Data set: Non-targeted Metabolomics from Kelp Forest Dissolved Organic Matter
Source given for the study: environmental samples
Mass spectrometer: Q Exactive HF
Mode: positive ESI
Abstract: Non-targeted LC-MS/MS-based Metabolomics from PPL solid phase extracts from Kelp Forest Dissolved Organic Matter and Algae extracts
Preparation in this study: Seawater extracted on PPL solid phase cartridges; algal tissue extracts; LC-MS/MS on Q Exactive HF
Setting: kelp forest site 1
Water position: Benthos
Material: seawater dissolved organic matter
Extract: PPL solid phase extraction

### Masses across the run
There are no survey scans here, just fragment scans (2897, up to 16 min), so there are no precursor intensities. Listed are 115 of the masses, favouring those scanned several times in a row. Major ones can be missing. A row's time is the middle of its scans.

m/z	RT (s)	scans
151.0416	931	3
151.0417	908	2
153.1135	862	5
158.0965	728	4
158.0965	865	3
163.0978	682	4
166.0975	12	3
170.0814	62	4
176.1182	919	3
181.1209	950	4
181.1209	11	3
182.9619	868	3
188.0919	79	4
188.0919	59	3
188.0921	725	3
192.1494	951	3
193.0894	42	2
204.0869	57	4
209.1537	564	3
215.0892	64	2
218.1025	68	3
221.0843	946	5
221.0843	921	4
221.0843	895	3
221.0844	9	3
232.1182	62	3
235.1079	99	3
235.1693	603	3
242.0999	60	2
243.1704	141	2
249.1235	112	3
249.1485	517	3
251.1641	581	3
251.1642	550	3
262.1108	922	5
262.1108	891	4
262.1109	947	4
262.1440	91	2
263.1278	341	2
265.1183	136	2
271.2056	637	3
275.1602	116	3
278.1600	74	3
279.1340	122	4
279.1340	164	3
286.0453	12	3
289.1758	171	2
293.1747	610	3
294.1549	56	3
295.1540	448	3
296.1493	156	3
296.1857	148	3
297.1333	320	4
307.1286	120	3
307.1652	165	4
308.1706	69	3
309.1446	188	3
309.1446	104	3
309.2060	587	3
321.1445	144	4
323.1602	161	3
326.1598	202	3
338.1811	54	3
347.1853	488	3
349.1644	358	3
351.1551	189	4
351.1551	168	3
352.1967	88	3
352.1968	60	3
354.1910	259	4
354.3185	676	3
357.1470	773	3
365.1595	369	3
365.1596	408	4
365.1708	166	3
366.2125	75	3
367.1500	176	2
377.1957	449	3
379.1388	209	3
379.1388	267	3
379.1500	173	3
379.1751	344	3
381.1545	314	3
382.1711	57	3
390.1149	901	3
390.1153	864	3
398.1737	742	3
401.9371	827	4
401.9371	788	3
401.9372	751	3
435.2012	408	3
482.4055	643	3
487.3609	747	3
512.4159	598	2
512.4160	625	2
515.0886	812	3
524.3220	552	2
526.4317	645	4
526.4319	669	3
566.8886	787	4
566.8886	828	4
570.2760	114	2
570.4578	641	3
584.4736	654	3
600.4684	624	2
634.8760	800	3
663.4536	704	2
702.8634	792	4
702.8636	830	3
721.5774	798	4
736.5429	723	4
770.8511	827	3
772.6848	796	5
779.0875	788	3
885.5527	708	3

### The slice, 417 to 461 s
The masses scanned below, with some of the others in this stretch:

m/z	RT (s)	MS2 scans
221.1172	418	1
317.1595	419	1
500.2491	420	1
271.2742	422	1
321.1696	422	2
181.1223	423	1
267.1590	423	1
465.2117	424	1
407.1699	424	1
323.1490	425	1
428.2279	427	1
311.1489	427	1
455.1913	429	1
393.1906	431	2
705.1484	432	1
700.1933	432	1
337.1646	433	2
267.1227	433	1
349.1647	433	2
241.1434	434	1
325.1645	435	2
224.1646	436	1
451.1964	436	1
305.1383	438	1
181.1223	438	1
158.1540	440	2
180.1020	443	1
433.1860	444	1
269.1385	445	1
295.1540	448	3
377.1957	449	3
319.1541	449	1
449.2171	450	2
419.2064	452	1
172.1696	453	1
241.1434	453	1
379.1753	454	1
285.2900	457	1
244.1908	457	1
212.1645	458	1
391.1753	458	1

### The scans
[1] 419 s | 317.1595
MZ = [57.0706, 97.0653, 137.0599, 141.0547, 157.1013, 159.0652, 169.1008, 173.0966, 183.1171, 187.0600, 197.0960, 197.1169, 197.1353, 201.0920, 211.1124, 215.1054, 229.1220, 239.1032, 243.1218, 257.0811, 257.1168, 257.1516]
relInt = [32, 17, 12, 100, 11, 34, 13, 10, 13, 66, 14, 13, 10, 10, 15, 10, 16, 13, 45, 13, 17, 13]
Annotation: Ion formula C15H25O7+; adduct and structure open. This scan alone may not settle the call.
Fragment ions:
- 201.0920: C13H13O2+
- 197.1169: C11H17O3+
- 197.0960: C14H13O+
- 187.0600: C8H11O5+
- 183.1171: C14H15+
- 173.0966: C12H13O+
- 169.1008: C13H13+
- 159.0652: C7H11O4+
- 157.1013: C12H13+
- 141.0547: C7H9O3+
- 137.0599: C8H9O2+
- 97.0653: C6H9O+
- 57.0706: C4H9+

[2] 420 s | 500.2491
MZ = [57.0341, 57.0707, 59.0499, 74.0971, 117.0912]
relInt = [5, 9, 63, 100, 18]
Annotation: Ion formula probably C24H38NO10+. This spectrum alone may not be enough to confirm it.
Fragment ions:
- 117.0912: C6H13O2+
- 59.0499: C3H7O+
- 57.0707: C4H9+
- 57.0341: C3H5O+

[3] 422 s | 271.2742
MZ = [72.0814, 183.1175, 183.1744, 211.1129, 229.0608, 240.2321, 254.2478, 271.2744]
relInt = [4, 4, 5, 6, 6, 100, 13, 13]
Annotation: Tentatively N-[3-(methylamino)propyl]dodecanamide, CCCCCCCCCCCC(=O)NCCCNC or a related isomer (C16H34N2O, [M+H]+).
Fragment ions:
- 271.2744: C16H35N2O+ precursor
- 254.2478: C16H32NO+ loss of NH3
- 240.2321: C15H30NO+ loss of CH5N
- 183.1744: C12H23O+ loss of C4H12N2
- 72.0814: C4H10N+

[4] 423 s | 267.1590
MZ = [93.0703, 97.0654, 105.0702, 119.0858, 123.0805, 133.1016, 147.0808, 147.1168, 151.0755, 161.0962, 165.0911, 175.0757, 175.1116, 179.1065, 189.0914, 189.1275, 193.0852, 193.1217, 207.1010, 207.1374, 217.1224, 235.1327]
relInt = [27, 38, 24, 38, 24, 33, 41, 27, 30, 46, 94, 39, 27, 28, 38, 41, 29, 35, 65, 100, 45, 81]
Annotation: Ion formula C15H23O4+; adduct and structure open.
Fragment ions:
- 235.1327: C14H19O3+ loss of CH4O
- 217.1224: C14H17O2+
- 193.1217: C12H17O2+ loss of C3H6O2
- 189.1275: C13H17O+ loss of C2H6O3
- 189.0914: C12H13O2+
- 179.1065: C11H15O2+ loss of C4H8O2
- 175.1116: C12H15O+ loss of C3H8O3
- 165.0911: C10H13O2+
- 161.0962: C11H13O+
- 151.0755: C9H11O2+
- 147.1168: C11H15+
- 147.0808: C10H11O+
- 133.1016: C10H13+
- 123.0805: C8H11O+
- 119.0858: C9H11+
- 105.0702: C8H9+
- 97.0654: C6H9O+
- 93.0703: C7H9+

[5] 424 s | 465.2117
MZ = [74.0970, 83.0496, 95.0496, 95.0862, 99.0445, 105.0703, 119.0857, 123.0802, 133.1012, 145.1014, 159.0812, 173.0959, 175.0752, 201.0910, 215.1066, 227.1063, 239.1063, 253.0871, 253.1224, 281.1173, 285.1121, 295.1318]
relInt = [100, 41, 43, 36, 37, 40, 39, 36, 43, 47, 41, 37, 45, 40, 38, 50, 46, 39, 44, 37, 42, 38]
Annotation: Ion formula probably C24H33O9+.
Ranked candidates for C24H32O9 [M+H]+:
- 0.19 Renillafoulin A, CC(=O)OC1CCC(C)=CC2OC(=O)C(C)C2(O)C(OC(C)=O)C2C(C)(O)C(=O)C=CC12C
- 0.81 something else
Fragment ions:
- 285.1121: C17H17O4+
- 253.1224: C17H17O2+
- 253.0871: C16H13O3+
- 239.1063: C16H15O2+
- 227.1063: C15H15O2+
- 215.1066: C14H15O2+
- 201.0910: C13H13O2+
- 175.0752: C11H11O2+
- 173.0959: C12H13O+
- 159.0812: C11H11O+
- 145.1014: C11H13+
- 133.1012: C10H13+
- 123.0802: C8H11O+
- 119.0857: C9H11+
- 105.0703: C8H9+
- 99.0445: C5H7O2+
- 95.0862: C7H11+
- 95.0496: C6H7O+
- 83.0496: C5H7O+

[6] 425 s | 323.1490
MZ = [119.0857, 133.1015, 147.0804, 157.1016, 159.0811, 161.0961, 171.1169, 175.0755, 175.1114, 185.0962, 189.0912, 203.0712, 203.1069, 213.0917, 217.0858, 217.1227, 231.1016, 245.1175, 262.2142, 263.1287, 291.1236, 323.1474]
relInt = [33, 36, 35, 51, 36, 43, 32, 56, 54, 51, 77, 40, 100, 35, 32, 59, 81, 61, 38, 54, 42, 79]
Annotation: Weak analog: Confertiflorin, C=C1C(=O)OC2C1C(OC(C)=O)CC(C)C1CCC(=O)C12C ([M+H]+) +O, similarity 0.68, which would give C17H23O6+. Formula candidates: C17H23O6+, score 0.83. The first would be C17H22O6 as [M+H]+. Assuming C17H23O6+: assigned ions: 291.1236 C16H19O5+, 263.1287 C15H19O4+, 245.1175 C15H17O3+, 231.1016 C14H15O3+, 217.1227 C14H17O2+, 217.0858 C13H13O3+, 213.0917 C14H13O2+, 203.1069 C13H15O2+, 203.0712 C12H11O3+, 189.0912 C12H13O2+, 185.0962 C13H13O+, 175.1114 C12H15O+, 175.0755 C11H11O2+, 171.1169 C13H15+, 161.0961 C11H13O+, 159.0811 C11H11O+, 157.1016 C12H13+, 147.0804 C10H11O+, 133.1015 C10H13+, 119.0857 C9H11+. Mass differences fit CH4O to 291.1236, C2H4O2 to 263.1287, C6H10O5 to 161.0961.

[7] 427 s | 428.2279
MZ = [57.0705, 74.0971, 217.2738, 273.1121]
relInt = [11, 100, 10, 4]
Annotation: Ion formula probably C21H34NO8+.
Fragment ions:
- 57.0705: C4H9+

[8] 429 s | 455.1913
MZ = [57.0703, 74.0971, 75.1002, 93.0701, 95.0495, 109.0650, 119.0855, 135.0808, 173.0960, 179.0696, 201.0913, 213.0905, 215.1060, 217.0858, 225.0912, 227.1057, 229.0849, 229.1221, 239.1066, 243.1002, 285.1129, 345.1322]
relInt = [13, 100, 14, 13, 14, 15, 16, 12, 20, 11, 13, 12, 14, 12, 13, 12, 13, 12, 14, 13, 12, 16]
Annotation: Ion formula probably C22H31O10+.
Fragment ions:
- 239.1066: C16H15O2+
- 229.1221: C15H17O2+
- 225.0912: C15H13O2+
- 217.0858: C13H13O3+
- 213.0905: C14H13O2+
- 201.0913: C13H13O2+
- 173.0960: C12H13O+
- 135.0808: C9H11O+
- 119.0855: C9H11+
- 109.0650: C7H9O+
- 95.0495: C6H7O+
- 93.0701: C7H9+
- 57.0703: C4H9+

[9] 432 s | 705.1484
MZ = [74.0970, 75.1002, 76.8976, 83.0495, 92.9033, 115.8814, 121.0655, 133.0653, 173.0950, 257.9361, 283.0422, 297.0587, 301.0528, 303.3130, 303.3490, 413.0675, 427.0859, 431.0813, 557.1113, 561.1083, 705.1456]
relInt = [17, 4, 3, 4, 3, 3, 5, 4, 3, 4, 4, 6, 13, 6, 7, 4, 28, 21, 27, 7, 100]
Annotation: Fragments with one fitting formula: 121.0655 C8H9O+, 83.0495 C5H7O+, 74.0970 C4H12N+.

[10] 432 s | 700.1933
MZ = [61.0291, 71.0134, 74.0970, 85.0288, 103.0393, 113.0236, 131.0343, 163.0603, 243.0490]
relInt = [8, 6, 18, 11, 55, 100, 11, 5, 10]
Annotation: C26H38NO21+; most likely C26H34O21 as [M+NH4]+. No structure assigned. Class: Carboxylic acids and derivatives.
Fragment ions:
- 163.0603: C6H11O5+
- 131.0343: C5H7O4+
- 113.0236: C5H5O3+
- 103.0393: C4H7O3+
- 85.0288: C4H5O2+
- 71.0134: C3H3O2+
- 61.0291: C2H5O2+

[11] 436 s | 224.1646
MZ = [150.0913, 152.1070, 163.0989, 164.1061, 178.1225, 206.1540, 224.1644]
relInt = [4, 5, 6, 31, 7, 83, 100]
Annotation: C13H22NO2+; most likely C13H21NO2 as [M+H]+. No structure assigned.
Fragment ions:
- 224.1644: C13H22NO2+ precursor
- 206.1540: C13H20NO+ loss of H2O
- 178.1225: C11H16NO+ loss of C2H6O
- 152.1070: C9H14NO+ loss of C4H8O
- 150.0913: C9H12NO+ loss of C4H10O

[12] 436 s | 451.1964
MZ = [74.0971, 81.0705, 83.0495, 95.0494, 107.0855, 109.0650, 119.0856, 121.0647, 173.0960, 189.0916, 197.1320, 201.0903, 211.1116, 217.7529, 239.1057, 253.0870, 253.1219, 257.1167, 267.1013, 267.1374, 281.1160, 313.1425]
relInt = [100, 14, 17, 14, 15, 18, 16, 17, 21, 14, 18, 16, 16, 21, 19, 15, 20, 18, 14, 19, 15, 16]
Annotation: Fragments with one fitting formula: 173.0960 C12H13O+, 121.0647 C8H9O+, 119.0856 C9H11+, 109.0650 C7H9O+, 107.0855 C8H11+, 95.0494 C6H7O+, 83.0495 C5H7O+, 81.0705 C6H9+, 74.0971 C4H12N+.

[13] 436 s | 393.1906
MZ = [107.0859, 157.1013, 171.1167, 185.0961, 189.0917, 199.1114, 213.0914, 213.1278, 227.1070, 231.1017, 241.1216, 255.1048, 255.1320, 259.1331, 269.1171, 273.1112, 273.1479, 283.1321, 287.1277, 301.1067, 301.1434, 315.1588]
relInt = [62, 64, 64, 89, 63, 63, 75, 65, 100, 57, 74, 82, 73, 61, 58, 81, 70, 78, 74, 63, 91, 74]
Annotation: Ion formula probably C21H29O7+.
Ranked candidates for C21H28O7 [M+H]+:
- 0.19 Viguiestenin, C=C1C(=O)OC2C=C(C)C(OC(C)=O)CC3OC3(C)CC(OC(=O)C(C)C)C12
- 0.06 C=C1C(=O)OC2C1C(OC(=O)C(C)C)C(OC(C)=O)C(C)(O)C1CC=C(C)C21
- 0.75 something else
Fragment ions:
- 315.1588: C19H23O4+ loss of C2H6O3
- 301.1434: C18H21O4+ loss of C3H8O3
- 287.1277: C17H19O4+
- 259.1331: C16H19O3+
- 231.1017: C14H15O3+
- 227.1070: C15H15O2+
- 213.1278: C15H17O+
- 213.0914: C14H13O2+
- 199.1114: C14H15O+
- 189.0917: C12H13O2+
- 185.0961: C13H13O+
- 171.1167: C13H15+
- 157.1013: C12H13+
- 107.0859: C8H11+

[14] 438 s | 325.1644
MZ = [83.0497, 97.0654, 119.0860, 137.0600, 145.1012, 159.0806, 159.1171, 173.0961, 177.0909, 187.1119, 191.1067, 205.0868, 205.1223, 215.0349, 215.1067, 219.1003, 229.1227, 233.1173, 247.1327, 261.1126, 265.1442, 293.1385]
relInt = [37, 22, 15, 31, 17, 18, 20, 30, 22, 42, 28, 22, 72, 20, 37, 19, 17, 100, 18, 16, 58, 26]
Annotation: C17H25O6+; most likely C17H24O6 as [M+H]+. No structure assigned.
Fragment ions:
- 293.1385: C16H21O5+ loss of CH4O
- 265.1442: C15H21O4+ loss of C2H4O2
- 261.1126: C15H17O4+
- 247.1327: C15H19O3+ loss of C2H6O3
- 233.1173: C14H17O3+ loss of C3H8O3
- 229.1227: C15H17O2+
- 215.1067: C14H15O2+
- 205.1223: C13H17O2+
- 205.0868: C12H13O3+
- 191.1067: C12H15O2+
- 187.1119: C13H15O+
- 177.0909: C11H13O2+
- 173.0961: C12H13O+
- 159.1171: C12H15+
- 159.0806: C11H11O+
- 145.1012: C11H13+
- 137.0600: C8H9O2+
- 119.0860: C9H11+
- 97.0654: C6H9O+
- 83.0497: C5H7O+

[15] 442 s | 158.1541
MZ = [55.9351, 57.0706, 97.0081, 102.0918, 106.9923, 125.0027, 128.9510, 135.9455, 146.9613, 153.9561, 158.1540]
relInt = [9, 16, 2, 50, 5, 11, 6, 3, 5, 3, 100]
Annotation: C9H20NO+; most likely C9H19NO as [M+H]+. No structure assigned.
Ranked candidates for C9H19NO [M+H]+:
- 0.06 3-methyl-N-(2-methylpropyl)butanamide, CC(C)CNC(=O)CC(C)C
- 0.06 N-(2-methylpropyl)pentanamide, CCCCC(=O)NCC(C)C
- 0.05 N,N-dibutylformamide, CCCCN(C=O)CCCC
- 0.83 something else
Fragment ions:
- 158.1540: C9H20NO+ precursor
- 102.0918: C5H12NO+ loss of C4H8
- 57.0706: C4H9+

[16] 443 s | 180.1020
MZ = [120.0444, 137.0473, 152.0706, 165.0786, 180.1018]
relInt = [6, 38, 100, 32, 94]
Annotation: [M+H]+ of C10H13NO2; best candidate, uncertain: ethyl 4-(methylamino)benzoate, CCOC(=O)c1ccc(NC)cc1.
Ranked candidates for C10H13NO2 [M+H]+:
- 0.54 ethyl 4-(methylamino)benzoate, CCOC(=O)c1ccc(NC)cc1
- 0.46 something else
Fragment ions:
- 180.1018: C10H14NO2+ precursor
- 165.0786: C9H11NO2+•
- 152.0706: C8H10NO2+ loss of C2H4
- 137.0473: C7H7NO2+•
- 120.0444: C7H6NO+ loss of C3H8O

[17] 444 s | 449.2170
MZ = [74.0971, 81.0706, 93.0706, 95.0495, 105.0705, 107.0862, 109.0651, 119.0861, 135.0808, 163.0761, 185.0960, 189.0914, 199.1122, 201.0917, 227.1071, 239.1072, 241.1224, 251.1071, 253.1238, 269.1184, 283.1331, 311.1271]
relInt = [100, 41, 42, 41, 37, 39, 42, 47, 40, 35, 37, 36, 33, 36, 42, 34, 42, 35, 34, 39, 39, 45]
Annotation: Ion formula probably C24H33O8+.
Fragment ions:
- 283.1331: C18H19O3+
- 269.1184: C17H17O3+
- 253.1238: C17H17O2+
- 241.1224: C16H17O2+
- 239.1072: C16H15O2+
- 227.1071: C15H15O2+
- 201.0917: C13H13O2+
- 199.1122: C14H15O+
- 189.0914: C12H13O2+
- 185.0960: C13H13O+
- 163.0761: C10H11O2+
- 135.0808: C9H11O+
- 119.0861: C9H11+
- 109.0651: C7H9O+
- 107.0862: C8H11+
- 105.0705: C8H9+
- 95.0495: C6H7O+
- 93.0706: C7H9+
- 81.0706: C6H9+

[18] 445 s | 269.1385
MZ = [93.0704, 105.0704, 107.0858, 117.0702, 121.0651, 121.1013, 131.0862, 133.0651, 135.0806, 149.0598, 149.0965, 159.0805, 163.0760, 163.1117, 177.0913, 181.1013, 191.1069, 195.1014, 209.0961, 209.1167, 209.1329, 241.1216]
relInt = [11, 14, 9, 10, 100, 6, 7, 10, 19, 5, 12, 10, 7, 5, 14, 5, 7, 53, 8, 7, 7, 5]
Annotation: C14H21O5+; most likely C14H20O5 as [M+H]+. No structure assigned.
Fragment ions:
- 209.1167: C12H17O3+ loss of C2H4O2
- 195.1014: C11H15O3+ loss of C3H6O2
- 191.1069: C12H15O2+ loss of C2H6O3
- 177.0913: C11H13O2+ loss of C3H8O3
- 163.1117: C11H15O+
- 163.0760: C10H11O2+
- 159.0805: C11H11O+
- 149.0965: C10H13O+
- 149.0598: C9H9O2+
- 135.0806: C9H11O+
- 133.0651: C9H9O+
- 131.0862: C10H11+
- 121.1013: C9H13+
- 121.0651: C8H9O+
- 117.0702: C9H9+
- 107.0858: C8H11+
- 105.0704: C8H9+
- 93.0704: C7H9+

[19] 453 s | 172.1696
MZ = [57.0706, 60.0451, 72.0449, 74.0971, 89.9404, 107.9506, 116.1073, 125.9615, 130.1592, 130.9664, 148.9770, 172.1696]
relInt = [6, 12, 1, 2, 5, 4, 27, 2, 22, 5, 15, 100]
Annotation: [M+H]+ of C10H21NO; best candidate, uncertain: N,N-Dibutylacetamide, CCCCN(CCCC)C(C)=O. Class: Carboxylic acids and derivatives.
Ranked candidates for C10H21NO [M+H]+:
- 0.67 N,N-Dibutylacetamide, CCCCN(CCCC)C(C)=O
- 0.33 something else
Fragment ions:
- 172.1696: C10H22NO+ precursor
- 130.1592: C8H20N+ loss of C2H2O
- 116.1073: C6H14NO+ loss of C4H8
- 74.0971: C4H12N+ loss of C6H10O
- 72.0449: C3H6NO+
- 60.0451: C2H6NO+
- 57.0706: C4H9+

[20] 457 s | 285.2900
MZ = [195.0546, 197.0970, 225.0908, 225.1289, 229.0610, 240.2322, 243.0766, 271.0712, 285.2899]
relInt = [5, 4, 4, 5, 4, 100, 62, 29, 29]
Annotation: C17H37N2O+; most likely C17H36N2O as [M+H]+. No structure assigned.
Fragment ions:
- 285.2899: C17H37N2O+ precursor
- 240.2322: C15H30NO+ loss of C2H7N

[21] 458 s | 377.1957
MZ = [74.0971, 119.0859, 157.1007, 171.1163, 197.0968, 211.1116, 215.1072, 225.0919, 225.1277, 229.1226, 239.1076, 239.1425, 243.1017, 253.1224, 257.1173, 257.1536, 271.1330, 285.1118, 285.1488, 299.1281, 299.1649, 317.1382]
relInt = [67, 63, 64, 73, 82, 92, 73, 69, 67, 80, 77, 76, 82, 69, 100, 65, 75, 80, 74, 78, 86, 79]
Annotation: C21H29O6+; most likely C21H28O6 as [M+H]+. No structure assigned.
Fragment ions:
- 317.1382: C18H21O5+ loss of C3H8O
- 299.1649: C19H23O3+ loss of C2H6O3
- 299.1281: C18H19O4+
- 285.1488: C18H21O3+ loss of C3H8O3
- 271.1330: C17H19O3+
- 257.1536: C17H21O2+
- 257.1173: C16H17O3+
- 243.1017: C15H15O3+
- 229.1226: C15H17O2+
- 225.1277: C16H17O+
- 215.1072: C14H15O2+
- 211.1116: C15H15O+
- 197.0968: C14H13O+
- 171.1163: C13H15+
- 157.1007: C12H13+
- 119.0859: C9H11+

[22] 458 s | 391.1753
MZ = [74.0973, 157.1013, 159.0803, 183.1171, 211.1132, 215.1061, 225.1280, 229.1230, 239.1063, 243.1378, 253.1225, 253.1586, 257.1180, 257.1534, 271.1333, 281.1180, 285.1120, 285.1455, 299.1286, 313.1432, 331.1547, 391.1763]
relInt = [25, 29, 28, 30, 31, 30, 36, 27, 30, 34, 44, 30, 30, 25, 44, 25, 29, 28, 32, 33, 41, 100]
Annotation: C21H27O7+; most likely C21H26O7 as [M+H]+. No structure assigned.
Fragment ions:
- 391.1763: C21H27O7+ precursor
- 331.1547: C19H23O5+ loss of C2H4O2
- 313.1432: C19H21O4+ loss of C2H6O3
- 299.1286: C18H19O4+ loss of C3H8O3
- 285.1120: C17H17O4+
- 281.1180: C18H17O3+
- 271.1333: C17H19O3+
- 257.1534: C17H21O2+
- 257.1180: C16H17O3+
- 253.1586: C18H21O+
- 253.1225: C17H17O2+
- 243.1378: C16H19O2+
- 239.1063: C16H15O2+
- 229.1230: C15H17O2+
- 225.1280: C16H17O+
- 211.1132: C15H15O+
- 183.1171: C14H15+
- 159.0803: C11H11O+
- 157.1013: C12H13+

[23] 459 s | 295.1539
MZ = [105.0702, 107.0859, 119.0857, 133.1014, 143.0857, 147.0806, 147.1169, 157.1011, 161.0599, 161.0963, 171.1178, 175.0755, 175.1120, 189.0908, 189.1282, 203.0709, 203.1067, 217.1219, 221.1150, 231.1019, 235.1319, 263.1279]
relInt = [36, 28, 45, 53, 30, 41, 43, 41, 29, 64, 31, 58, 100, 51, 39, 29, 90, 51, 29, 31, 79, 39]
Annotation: C16H23O5+; most likely C16H22O5 as [M+H]+. No structure assigned.
Fragment ions:
- 263.1279: C15H19O4+ loss of CH4O
- 231.1019: C14H15O3+
- 217.1219: C14H17O2+ loss of C2H6O3
- 203.1067: C13H15O2+ loss of C3H8O3
- 189.1282: C13H17O+
- 189.0908: C12H13O2+
- 175.1120: C12H15O+
- 175.0755: C11H11O2+
- 171.1178: C13H15+
- 161.0963: C11H13O+
- 161.0599: C10H9O2+
- 157.1011: C12H13+
- 147.1169: C11H15+
- 147.0806: C10H11O+
- 143.0857: C11H11+
- 133.1014: C10H13+
- 119.0857: C9H11+
- 107.0859: C8H11+
- 105.0702: C8H9+

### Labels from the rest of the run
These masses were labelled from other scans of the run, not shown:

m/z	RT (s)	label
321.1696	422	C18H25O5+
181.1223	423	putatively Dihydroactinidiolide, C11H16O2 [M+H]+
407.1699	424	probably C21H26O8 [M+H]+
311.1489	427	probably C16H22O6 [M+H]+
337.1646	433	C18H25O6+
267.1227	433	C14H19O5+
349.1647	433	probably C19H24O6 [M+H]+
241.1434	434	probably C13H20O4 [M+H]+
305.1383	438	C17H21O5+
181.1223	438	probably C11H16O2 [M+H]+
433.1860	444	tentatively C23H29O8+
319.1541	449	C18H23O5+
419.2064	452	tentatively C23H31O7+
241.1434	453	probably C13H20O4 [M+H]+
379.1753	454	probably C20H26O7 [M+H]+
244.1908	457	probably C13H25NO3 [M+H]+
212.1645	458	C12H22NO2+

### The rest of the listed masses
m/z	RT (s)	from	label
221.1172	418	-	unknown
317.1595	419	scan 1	probably C15H25O7+
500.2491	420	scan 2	tentatively C24H38NO10+
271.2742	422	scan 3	tentatively N-[3-(methylamino)propyl]dodecanamide or an isomer, C16H34N2O [M+H]+, usually a lab contaminant
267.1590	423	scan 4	C15H23O4+
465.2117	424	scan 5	tentatively C24H33O9+
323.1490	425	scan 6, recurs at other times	unknown (perhaps background, or a peak's tail)
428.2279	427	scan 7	tentatively C21H34NO8+
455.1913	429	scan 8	tentatively C22H31O10+
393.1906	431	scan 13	tentatively C21H29O7+
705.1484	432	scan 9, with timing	probably [M+Na]+ of the molecule that gives 700.1933 (C26H34O21)
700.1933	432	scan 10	probably C26H34O21 [M+NH4]+
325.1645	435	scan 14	probably C17H24O6 [M+H]+
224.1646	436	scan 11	probably C13H21NO2 [M+H]+
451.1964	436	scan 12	unknown
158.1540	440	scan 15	probably C9H19NO [M+H]+
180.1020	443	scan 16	tentatively ethyl 4-(methylamino)benzoate, C10H13NO2 [M+H]+
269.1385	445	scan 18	probably C14H20O5 [M+H]+
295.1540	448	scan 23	probably C16H22O5 [M+H]+
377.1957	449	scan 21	probably C21H28O6 [M+H]+
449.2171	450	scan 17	tentatively C24H33O8+
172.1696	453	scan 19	tentatively N,N-Dibutylacetamide, C10H21NO [M+H]+, usually a lab contaminant
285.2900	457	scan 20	probably C17H36N2O [M+H]+
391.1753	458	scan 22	probably C21H26O7 [M+H]+

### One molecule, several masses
- At 432 s, 2 masses probably come from one molecule, C26H34O21: 700.1933 [M+NH4]+ and 705.1484 [M+Na]+.